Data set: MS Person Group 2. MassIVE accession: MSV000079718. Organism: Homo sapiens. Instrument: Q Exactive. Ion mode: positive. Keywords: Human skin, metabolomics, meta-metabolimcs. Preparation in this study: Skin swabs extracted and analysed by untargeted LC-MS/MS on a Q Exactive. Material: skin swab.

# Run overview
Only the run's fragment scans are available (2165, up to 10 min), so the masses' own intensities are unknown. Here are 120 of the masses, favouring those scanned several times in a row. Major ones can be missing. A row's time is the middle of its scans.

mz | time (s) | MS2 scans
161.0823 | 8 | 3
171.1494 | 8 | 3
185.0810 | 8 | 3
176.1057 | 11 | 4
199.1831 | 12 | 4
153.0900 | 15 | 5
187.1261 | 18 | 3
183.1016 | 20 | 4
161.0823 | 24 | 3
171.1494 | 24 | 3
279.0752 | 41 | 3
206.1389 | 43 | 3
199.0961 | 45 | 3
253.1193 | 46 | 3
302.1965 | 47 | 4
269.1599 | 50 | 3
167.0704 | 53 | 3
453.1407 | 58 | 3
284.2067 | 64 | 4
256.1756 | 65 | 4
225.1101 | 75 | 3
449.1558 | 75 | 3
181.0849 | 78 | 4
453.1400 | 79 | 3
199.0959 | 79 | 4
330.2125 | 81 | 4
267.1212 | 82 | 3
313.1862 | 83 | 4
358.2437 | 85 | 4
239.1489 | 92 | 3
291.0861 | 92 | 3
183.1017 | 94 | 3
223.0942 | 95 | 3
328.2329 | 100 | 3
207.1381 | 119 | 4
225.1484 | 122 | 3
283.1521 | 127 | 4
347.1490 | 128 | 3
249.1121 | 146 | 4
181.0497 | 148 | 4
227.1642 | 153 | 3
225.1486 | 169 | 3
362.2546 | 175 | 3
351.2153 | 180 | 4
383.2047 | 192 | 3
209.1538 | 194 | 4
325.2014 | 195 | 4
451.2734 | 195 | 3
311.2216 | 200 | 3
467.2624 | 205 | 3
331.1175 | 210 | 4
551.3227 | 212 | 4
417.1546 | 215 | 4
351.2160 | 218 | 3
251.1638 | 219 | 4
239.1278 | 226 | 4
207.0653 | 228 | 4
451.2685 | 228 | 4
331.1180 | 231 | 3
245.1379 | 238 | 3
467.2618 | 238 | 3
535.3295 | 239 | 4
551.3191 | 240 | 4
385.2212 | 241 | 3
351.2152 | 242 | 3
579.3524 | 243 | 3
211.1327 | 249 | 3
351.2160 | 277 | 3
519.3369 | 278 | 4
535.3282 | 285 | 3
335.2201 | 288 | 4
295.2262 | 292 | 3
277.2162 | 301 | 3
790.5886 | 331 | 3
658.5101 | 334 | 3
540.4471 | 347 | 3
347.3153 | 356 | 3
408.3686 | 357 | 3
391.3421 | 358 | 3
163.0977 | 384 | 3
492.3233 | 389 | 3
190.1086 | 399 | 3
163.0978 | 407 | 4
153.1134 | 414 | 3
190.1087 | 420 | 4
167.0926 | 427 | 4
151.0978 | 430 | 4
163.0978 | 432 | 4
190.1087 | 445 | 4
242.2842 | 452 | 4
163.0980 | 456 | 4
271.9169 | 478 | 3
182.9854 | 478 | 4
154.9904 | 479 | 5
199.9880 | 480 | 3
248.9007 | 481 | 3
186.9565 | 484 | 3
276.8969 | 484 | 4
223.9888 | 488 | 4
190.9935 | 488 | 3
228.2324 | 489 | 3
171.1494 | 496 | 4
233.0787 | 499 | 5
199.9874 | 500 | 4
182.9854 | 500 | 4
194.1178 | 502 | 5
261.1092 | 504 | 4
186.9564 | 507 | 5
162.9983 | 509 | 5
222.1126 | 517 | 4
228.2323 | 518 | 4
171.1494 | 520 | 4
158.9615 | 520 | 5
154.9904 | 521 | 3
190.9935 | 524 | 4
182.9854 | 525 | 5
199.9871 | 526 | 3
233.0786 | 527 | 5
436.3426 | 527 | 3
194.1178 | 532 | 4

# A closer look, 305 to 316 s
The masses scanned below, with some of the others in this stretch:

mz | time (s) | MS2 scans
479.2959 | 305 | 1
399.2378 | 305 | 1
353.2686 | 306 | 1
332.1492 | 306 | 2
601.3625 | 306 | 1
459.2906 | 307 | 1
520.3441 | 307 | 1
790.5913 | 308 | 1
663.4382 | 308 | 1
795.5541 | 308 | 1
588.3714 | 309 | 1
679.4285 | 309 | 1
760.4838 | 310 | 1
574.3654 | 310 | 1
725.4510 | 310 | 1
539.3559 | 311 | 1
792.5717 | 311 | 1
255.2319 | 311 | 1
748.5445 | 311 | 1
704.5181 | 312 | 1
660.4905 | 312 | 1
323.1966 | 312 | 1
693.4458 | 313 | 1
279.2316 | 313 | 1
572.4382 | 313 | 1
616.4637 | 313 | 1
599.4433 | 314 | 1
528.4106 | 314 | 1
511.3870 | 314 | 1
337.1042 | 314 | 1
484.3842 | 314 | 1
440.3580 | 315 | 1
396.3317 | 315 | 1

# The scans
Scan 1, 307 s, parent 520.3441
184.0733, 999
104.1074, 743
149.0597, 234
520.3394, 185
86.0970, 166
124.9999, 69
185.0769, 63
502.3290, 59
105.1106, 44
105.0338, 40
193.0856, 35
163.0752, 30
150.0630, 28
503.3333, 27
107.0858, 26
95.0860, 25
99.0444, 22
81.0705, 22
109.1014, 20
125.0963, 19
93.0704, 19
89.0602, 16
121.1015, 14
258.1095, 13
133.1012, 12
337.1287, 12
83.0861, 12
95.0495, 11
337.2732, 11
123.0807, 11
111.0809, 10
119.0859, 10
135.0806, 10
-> By mass alone: 104.1074 C5H14NO+, 86.0970 C5H12N+. Possible markers: 104.1074 (choline). Formula: undetermined. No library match.

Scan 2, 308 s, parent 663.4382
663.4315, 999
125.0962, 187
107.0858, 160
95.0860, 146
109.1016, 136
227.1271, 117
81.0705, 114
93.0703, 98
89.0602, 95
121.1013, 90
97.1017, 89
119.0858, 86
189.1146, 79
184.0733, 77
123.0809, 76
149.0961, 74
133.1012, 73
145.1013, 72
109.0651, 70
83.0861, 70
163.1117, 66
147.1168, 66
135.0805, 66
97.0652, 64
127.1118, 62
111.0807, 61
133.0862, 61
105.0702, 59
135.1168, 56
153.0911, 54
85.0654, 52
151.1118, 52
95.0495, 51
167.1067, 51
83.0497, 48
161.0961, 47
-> By mass alone: 163.1117 C11H15O+, 151.1118 C10H15O+, 149.0961 C10H13O+, 147.1168 C11H15+, 145.1013 C11H13+, 135.1168 C10H15+, 135.0805 C9H11O+, 133.1012 C10H13+, 133.0862 C6H13O3+, 127.1118 C8H15O+, 121.1013 C9H13+, 119.0858 C9H11+, 111.0807 C7H11O+, 109.1016 C8H13+, 109.0651 C7H9O+, 107.0858 C8H11+, 105.0702 C8H9+, 97.1017 C7H13+, 97.0652 C6H9O+, 95.0860 C7H11+, 95.0495 C6H7O+, 93.0703 C7H9+, 89.0602 C4H9O2+, 85.0654 C5H9O+, 83.0861 C6H11+, 83.0497 C5H7O+, 81.0705 C6H9+. Possible markers: 133.0862 (polyethylene glycol unit), 89.0602 (polyethylene glycol unit). Formula: undetermined. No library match.

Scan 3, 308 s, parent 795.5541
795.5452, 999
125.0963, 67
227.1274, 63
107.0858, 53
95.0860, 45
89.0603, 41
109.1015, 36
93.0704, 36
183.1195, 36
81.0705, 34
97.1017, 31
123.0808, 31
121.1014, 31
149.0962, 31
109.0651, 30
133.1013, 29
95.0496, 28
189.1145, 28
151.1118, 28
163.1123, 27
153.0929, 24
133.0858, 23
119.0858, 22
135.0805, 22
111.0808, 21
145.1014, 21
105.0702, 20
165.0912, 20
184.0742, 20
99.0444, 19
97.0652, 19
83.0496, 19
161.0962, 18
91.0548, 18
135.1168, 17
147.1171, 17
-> By mass alone: 163.1123 C11H15O+, 151.1118 C10H15O+, 149.0962 C10H13O+, 147.1171 C11H15+, 145.1014 C11H13+, 135.1168 C10H15+, 135.0805 C9H11O+, 133.1013 C10H13+, 121.1014 C9H13+, 119.0858 C9H11+, 111.0808 C7H11O+, 109.1015 C8H13+, 109.0651 C7H9O+, 107.0858 C8H11+, 105.0702 C8H9+, 99.0444 C5H7O2+, 97.1017 C7H13+, 97.0652 C6H9O+, 95.0860 C7H11+, 95.0496 C6H7O+, 93.0704 C7H9+, 91.0548 C7H7+, 89.0603 C4H9O2+, 83.0496 C5H7O+, 81.0705 C6H9+. Possible markers: 91.0548 (benzyl or tropylium), 89.0603 (polyethylene glycol unit). Formula: undetermined. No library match.

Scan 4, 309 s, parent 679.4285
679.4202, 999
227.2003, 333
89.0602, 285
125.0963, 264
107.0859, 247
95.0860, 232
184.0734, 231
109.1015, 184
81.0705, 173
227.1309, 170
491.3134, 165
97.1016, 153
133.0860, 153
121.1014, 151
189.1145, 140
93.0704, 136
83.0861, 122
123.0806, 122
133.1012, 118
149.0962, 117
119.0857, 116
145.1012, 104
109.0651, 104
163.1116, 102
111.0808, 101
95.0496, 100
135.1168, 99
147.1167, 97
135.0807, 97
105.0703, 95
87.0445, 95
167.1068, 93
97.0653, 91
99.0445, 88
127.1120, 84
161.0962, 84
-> By mass alone: 149.0962 C10H13O+, 147.1167 C11H15+, 145.1012 C11H13+, 135.1168 C10H15+, 135.0807 C9H11O+, 133.1012 C10H13+, 133.0860 C6H13O3+, 127.1120 C8H15O+, 121.1014 C9H13+, 119.0857 C9H11+, 111.0808 C7H11O+, 109.1015 C8H13+, 109.0651 C7H9O+, 107.0859 C8H11+, 105.0703 C8H9+, 99.0445 C5H7O2+, 97.1016 C7H13+, 97.0653 C6H9O+, 95.0860 C7H11+, 95.0496 C6H7O+, 93.0704 C7H9+, 89.0602 C4H9O2+, 87.0445 C4H7O2+, 83.0861 C6H11+, 81.0705 C6H9+. Possible markers: 133.0860 (polyethylene glycol unit), 89.0602 (polyethylene glycol unit). Formula: undetermined. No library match.

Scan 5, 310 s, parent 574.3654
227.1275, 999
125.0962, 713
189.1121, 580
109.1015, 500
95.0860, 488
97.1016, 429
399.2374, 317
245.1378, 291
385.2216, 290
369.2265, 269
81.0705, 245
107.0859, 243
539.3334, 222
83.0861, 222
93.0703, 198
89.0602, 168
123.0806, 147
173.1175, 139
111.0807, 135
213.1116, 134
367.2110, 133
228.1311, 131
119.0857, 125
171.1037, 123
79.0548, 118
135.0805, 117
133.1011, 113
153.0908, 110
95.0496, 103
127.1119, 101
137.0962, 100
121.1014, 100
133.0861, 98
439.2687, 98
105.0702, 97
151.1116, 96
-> By mass alone: 173.1175 C9H17O3+, 137.0962 C9H13O+, 135.0805 C9H11O+, 133.1011 C10H13+, 133.0861 C6H13O3+, 127.1119 C8H15O+, 121.1014 C9H13+, 119.0857 C9H11+, 111.0807 C7H11O+, 109.1015 C8H13+, 107.0859 C8H11+, 105.0702 C8H9+, 97.1016 C7H13+, 95.0860 C7H11+, 95.0496 C6H7O+, 93.0703 C7H9+, 89.0602 C4H9O2+, 83.0861 C6H11+, 81.0705 C6H9+, 79.0548 C6H7+. Possible markers: 89.0602 (polyethylene glycol unit). Formula: undetermined. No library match.

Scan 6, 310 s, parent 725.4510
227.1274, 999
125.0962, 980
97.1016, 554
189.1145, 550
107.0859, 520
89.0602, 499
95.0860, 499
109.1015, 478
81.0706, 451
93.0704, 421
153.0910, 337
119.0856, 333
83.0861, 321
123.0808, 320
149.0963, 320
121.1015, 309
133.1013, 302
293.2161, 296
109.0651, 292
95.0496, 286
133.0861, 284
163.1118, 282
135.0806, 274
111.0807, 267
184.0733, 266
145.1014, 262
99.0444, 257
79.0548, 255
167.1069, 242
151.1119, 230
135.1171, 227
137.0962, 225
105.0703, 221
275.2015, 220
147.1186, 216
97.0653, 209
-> By mass alone: 163.1118 C11H15O+, 151.1119 C10H15O+, 149.0963 C10H13O+, 145.1014 C11H13+, 137.0962 C9H13O+, 135.1171 C10H15+, 135.0806 C9H11O+, 133.1013 C10H13+, 133.0861 C6H13O3+, 121.1015 C9H13+, 119.0856 C9H11+, 111.0807 C7H11O+, 109.1015 C8H13+, 109.0651 C7H9O+, 107.0859 C8H11+, 105.0703 C8H9+, 99.0444 C5H7O2+, 97.1016 C7H13+, 97.0653 C6H9O+, 95.0860 C7H11+, 95.0496 C6H7O+, 93.0704 C7H9+, 89.0602 C4H9O2+, 83.0861 C6H11+, 81.0706 C6H9+, 79.0548 C6H7+. Possible markers: 133.0861 (polyethylene glycol unit), 89.0602 (polyethylene glycol unit). Formula: undetermined. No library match.

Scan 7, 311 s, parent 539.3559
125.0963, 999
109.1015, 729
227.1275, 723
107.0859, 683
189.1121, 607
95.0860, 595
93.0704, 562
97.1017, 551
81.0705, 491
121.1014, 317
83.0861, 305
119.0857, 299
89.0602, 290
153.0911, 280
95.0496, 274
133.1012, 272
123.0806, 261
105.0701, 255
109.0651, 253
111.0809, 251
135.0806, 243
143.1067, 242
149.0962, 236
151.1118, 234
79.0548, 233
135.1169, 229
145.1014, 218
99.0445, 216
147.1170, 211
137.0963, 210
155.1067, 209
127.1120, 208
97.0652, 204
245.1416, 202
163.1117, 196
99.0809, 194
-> By mass alone: 163.1117 C11H15O+, 155.1067 C9H15O2+, 151.1118 C10H15O+, 149.0962 C10H13O+, 147.1170 C11H15+, 145.1014 C11H13+, 143.1067 C8H15O2+, 137.0963 C9H13O+, 135.1169 C10H15+, 135.0806 C9H11O+, 133.1012 C10H13+, 127.1120 C8H15O+, 121.1014 C9H13+, 119.0857 C9H11+, 111.0809 C7H11O+, 109.1015 C8H13+, 109.0651 C7H9O+, 107.0859 C8H11+, 105.0701 C8H9+, 99.0809 C6H11O+, 99.0445 C5H7O2+, 97.1017 C7H13+, 97.0652 C6H9O+, 95.0860 C7H11+, 95.0496 C6H7O+, 93.0704 C7H9+, 89.0602 C4H9O2+, 83.0861 C6H11+, 81.0705 C6H9+, 79.0548 C6H7+. Possible markers: 89.0602 (polyethylene glycol unit). Candidate ion formulas, none certain: C30H51O8+, score 0.26. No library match. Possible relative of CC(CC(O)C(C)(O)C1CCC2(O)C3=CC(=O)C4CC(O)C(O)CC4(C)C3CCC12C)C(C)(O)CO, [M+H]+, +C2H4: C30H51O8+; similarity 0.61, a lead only.

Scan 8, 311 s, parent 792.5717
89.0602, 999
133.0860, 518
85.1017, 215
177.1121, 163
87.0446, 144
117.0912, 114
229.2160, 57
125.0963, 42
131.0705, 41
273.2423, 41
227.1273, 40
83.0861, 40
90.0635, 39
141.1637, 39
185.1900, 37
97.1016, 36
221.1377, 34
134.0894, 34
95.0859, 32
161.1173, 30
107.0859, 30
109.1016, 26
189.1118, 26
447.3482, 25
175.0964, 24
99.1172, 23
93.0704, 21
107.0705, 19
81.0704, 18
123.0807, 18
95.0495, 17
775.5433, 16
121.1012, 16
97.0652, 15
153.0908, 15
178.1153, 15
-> Tentatively CCCCCCCCCCOCCOCCOCCOCCOCCOCCOCCOCCOCCOCCOCCOCCOCCOCCO or a related isomer (C38H78O15, [M+NH4]+). Class: Organooxygen compounds. A better scan would help confirm this.
Assigned peaks:
85.1017 C6H13+
87.0446 C4H7O2+
89.0602 C4H9O2+
117.0912 C6H13O2+
131.0705 C6H11O3+
133.0860 C6H13O3+
177.1121 C8H17O4+
227.1273 C12H19O4+
229.2160 C14H29O2+
273.2423 C16H33O3+

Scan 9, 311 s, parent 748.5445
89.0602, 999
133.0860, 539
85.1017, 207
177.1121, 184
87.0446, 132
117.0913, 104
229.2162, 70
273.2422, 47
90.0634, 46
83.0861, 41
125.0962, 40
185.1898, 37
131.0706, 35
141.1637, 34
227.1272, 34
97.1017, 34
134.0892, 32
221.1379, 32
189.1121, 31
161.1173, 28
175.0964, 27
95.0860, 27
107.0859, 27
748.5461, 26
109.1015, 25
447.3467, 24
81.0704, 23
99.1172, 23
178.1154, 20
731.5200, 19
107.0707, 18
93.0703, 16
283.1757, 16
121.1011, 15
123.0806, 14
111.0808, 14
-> By mass alone: 133.0860 C6H13O3+, 117.0913 C6H13O2+, 89.0602 C4H9O2+, 87.0446 C4H7O2+, 85.1017 C6H13+. Possible markers: 133.0860 (polyethylene glycol unit), 89.0602 (polyethylene glycol unit). Formula: undetermined. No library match.

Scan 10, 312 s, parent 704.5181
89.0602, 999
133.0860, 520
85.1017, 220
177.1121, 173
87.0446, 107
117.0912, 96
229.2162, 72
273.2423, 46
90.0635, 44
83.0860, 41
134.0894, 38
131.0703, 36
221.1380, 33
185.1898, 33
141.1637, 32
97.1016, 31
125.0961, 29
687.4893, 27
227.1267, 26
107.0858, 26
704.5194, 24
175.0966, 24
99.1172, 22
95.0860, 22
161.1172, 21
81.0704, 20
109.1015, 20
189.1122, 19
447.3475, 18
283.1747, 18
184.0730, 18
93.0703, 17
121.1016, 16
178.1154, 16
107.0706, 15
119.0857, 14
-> Tentatively CCCCCCCCCCOCCOCCOCCOCCOCCOCCOCCOCCOCCOCCOCCOCCO or a related isomer (C34H70O13, [M+NH4]+). Class: Organooxygen compounds.
Assigned peaks:
83.0860 C6H11+
85.1017 C6H13+
87.0446 C4H7O2+
89.0602 C4H9O2+
117.0912 C6H13O2+
133.0860 C6H13O3+
177.1121 C8H17O4+
229.2162 C14H29O2+
273.2423 C16H33O3+
704.5194 C34H74NO13+ (precursor)

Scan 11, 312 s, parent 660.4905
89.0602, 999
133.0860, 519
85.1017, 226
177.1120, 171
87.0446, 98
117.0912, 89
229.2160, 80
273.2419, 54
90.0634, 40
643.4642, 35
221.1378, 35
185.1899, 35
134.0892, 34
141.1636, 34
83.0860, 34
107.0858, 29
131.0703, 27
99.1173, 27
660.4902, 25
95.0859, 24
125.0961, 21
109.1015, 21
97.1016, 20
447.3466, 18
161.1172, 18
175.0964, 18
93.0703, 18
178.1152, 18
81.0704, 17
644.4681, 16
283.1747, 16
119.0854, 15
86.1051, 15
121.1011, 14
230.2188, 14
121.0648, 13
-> Tentatively CCCCCCCCCCOCCOCCOCCOCCOCCOCCOCCOCCOCCOCCOCCO or a related isomer (C32H66O12, [M+NH4]+). Class: Organooxygen compounds.
Assigned peaks:
85.1017 C6H13+
87.0446 C4H7O2+
89.0602 C4H9O2+
117.0912 C6H13O2+
133.0860 C6H13O3+
177.1120 C8H17O4+
229.2160 C14H29O2+
273.2419 C16H33O3+
660.4902 C32H70NO12+ (precursor)

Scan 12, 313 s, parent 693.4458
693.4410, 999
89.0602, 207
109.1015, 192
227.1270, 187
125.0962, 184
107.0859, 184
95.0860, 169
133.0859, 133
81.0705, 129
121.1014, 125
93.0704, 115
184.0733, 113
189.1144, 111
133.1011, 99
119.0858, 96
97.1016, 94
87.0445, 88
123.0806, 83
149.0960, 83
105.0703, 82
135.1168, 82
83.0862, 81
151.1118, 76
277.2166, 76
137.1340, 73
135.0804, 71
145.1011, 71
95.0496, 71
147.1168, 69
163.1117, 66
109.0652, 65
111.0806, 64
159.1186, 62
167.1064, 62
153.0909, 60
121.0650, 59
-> By mass alone: 151.1118 C10H15O+, 149.0960 C10H13O+, 147.1168 C11H15+, 145.1011 C11H13+, 135.1168 C10H15+, 135.0804 C9H11O+, 133.1011 C10H13+, 133.0859 C6H13O3+, 121.1014 C9H13+, 121.0650 C8H9O+, 119.0858 C9H11+, 111.0806 C7H11O+, 109.1015 C8H13+, 109.0652 C7H9O+, 107.0859 C8H11+, 105.0703 C8H9+, 97.1016 C7H13+, 95.0860 C7H11+, 95.0496 C6H7O+, 93.0704 C7H9+, 89.0602 C4H9O2+, 87.0445 C4H7O2+, 83.0862 C6H11+, 81.0705 C6H9+. Possible markers: 133.0859 (polyethylene glycol unit), 89.0602 (polyethylene glycol unit). Formula: undetermined. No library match.

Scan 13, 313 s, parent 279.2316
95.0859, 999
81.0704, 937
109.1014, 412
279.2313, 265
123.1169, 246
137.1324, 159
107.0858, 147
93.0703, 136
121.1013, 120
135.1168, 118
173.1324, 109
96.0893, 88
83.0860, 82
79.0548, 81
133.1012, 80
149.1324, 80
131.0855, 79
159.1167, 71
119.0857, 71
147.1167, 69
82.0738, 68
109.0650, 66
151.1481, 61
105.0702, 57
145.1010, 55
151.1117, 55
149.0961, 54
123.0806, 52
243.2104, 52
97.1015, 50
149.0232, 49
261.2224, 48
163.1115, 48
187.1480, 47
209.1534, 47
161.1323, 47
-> Probably FA 18:3, C18H30O2, as [M+H]+.
Assigned peaks:
79.0548 C6H7+
81.0704 C6H9+
83.0860 C6H11+
93.0703 C7H9+
95.0859 C7H11+
97.1015 C7H13+
105.0702 C8H9+
107.0858 C8H11+
109.0650 C7H9O+
109.1014 C8H13+
119.0857 C9H11+
121.1013 C9H13+
123.1169 C9H15+
131.0855 C10H11+
133.1012 C10H13+
135.1168 C10H15+
137.1324 C10H17+
145.1010 C11H13+
147.1167 C11H15+
149.0961 C10H13O+
149.1324 C11H17+
151.1117 C10H15O+
151.1481 C11H19+
161.1323 C12H17+
163.1115 C11H15O+
209.1534 C13H21O2+
243.2104 C18H27+
261.2224 C18H29O+
279.2313 C18H31O2+ (precursor)

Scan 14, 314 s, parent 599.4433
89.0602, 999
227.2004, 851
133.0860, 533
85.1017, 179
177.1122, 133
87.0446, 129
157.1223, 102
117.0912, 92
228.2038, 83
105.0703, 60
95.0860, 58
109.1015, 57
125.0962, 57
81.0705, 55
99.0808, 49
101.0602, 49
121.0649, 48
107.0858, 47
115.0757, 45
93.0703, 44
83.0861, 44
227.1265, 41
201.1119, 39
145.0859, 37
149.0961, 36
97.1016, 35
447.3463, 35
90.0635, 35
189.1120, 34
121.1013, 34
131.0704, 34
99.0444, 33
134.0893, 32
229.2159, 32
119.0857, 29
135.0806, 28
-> By mass alone: 157.1223 C9H17O2+, 133.0860 C6H13O3+, 117.0912 C6H13O2+, 109.1015 C8H13+, 105.0703 C8H9+, 95.0860 C7H11+, 89.0602 C4H9O2+, 87.0446 C4H7O2+, 85.1017 C6H13+, 81.0705 C6H9+. Possible markers: 133.0860 (polyethylene glycol unit), 89.0602 (polyethylene glycol unit). Formula: undetermined. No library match.

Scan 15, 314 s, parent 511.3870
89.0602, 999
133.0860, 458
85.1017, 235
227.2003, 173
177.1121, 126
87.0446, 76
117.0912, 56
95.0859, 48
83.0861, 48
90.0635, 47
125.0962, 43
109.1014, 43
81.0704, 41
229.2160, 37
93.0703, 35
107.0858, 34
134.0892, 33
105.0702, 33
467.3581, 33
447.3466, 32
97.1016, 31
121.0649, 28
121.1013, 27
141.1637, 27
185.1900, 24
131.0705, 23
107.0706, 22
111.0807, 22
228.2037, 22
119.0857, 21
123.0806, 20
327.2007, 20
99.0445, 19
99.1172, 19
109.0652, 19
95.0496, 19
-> Ion formula probably C26H55O9+.
Assigned peaks:
81.0704 C6H9+
83.0861 C6H11+
85.1017 C6H13+
87.0446 C4H7O2+
89.0602 C4H9O2+
95.0859 C7H11+
109.1014 C8H13+
117.0912 C6H13O2+
133.0860 C6H13O3+
177.1121 C8H17O4+
227.2003 C14H27O2+
Possible structures for C26H54O9 [M+H]+ (probability):
CCCCCCCCCCOCCOCCOCCOCCOCCOCCOCCOCCO: 32%
CC(C)CCCCCCCOCCOCCOCCOCCOCCOCCOCCOCCO: 3%
other: 65%

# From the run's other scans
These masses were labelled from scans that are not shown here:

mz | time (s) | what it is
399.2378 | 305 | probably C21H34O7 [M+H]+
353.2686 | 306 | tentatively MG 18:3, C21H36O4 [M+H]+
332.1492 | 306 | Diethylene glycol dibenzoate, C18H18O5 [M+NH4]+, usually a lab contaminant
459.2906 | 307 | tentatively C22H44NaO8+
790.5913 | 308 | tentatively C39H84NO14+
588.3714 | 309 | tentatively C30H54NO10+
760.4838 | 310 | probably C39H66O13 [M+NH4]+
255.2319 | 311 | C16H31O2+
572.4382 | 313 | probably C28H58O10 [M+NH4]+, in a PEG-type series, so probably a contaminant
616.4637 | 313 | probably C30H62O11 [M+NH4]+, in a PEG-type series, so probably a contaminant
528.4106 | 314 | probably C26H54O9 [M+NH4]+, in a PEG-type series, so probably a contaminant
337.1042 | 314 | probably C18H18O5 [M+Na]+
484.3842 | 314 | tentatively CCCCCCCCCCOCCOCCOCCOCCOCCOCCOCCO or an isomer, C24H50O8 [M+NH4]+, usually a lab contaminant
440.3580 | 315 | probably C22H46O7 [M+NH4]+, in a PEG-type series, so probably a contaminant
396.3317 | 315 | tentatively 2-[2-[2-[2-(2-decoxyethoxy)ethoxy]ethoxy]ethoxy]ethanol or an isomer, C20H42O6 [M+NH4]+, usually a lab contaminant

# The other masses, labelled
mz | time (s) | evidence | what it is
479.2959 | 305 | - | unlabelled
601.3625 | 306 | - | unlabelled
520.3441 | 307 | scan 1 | unlabelled
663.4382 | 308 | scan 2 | unlabelled
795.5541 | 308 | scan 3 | unlabelled
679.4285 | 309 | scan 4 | unlabelled
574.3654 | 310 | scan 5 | unlabelled
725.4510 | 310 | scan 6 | unlabelled
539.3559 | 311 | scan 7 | unlabelled
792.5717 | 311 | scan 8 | tentatively CCCCCCCCCCOCCOCCOCCOCCOCCOCCOCCOCCOCCOCCOCCOCCOCCOCCO or an isomer, C38H78O15 [M+NH4]+, usually a lab contaminant
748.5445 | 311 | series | likely an ethoxylated polymer, in a series with steps of C2H4O
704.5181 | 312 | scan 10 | tentatively CCCCCCCCCCOCCOCCOCCOCCOCCOCCOCCOCCOCCOCCOCCOCCO or an isomer, C34H70O13 [M+NH4]+, usually a lab contaminant
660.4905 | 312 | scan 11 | tentatively CCCCCCCCCCOCCOCCOCCOCCOCCOCCOCCOCCOCCOCCOCCO or an isomer, C32H66O12 [M+NH4]+, usually a lab contaminant
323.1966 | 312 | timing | probably [M+2Na-H]+ of the molecule that gives 279.2316 (likely FA 18:3)
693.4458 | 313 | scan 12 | unlabelled
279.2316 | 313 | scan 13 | likely FA 18:3, C18H30O2 [M+H]+
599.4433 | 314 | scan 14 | unlabelled
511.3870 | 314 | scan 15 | tentatively C26H55O9+

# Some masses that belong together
- At 313 s, 2 masses probably come from one molecule, likely FA 18:3 (C18H30O2): 279.2316 [M+H]+ and 323.1966 [M+2Na-H]+.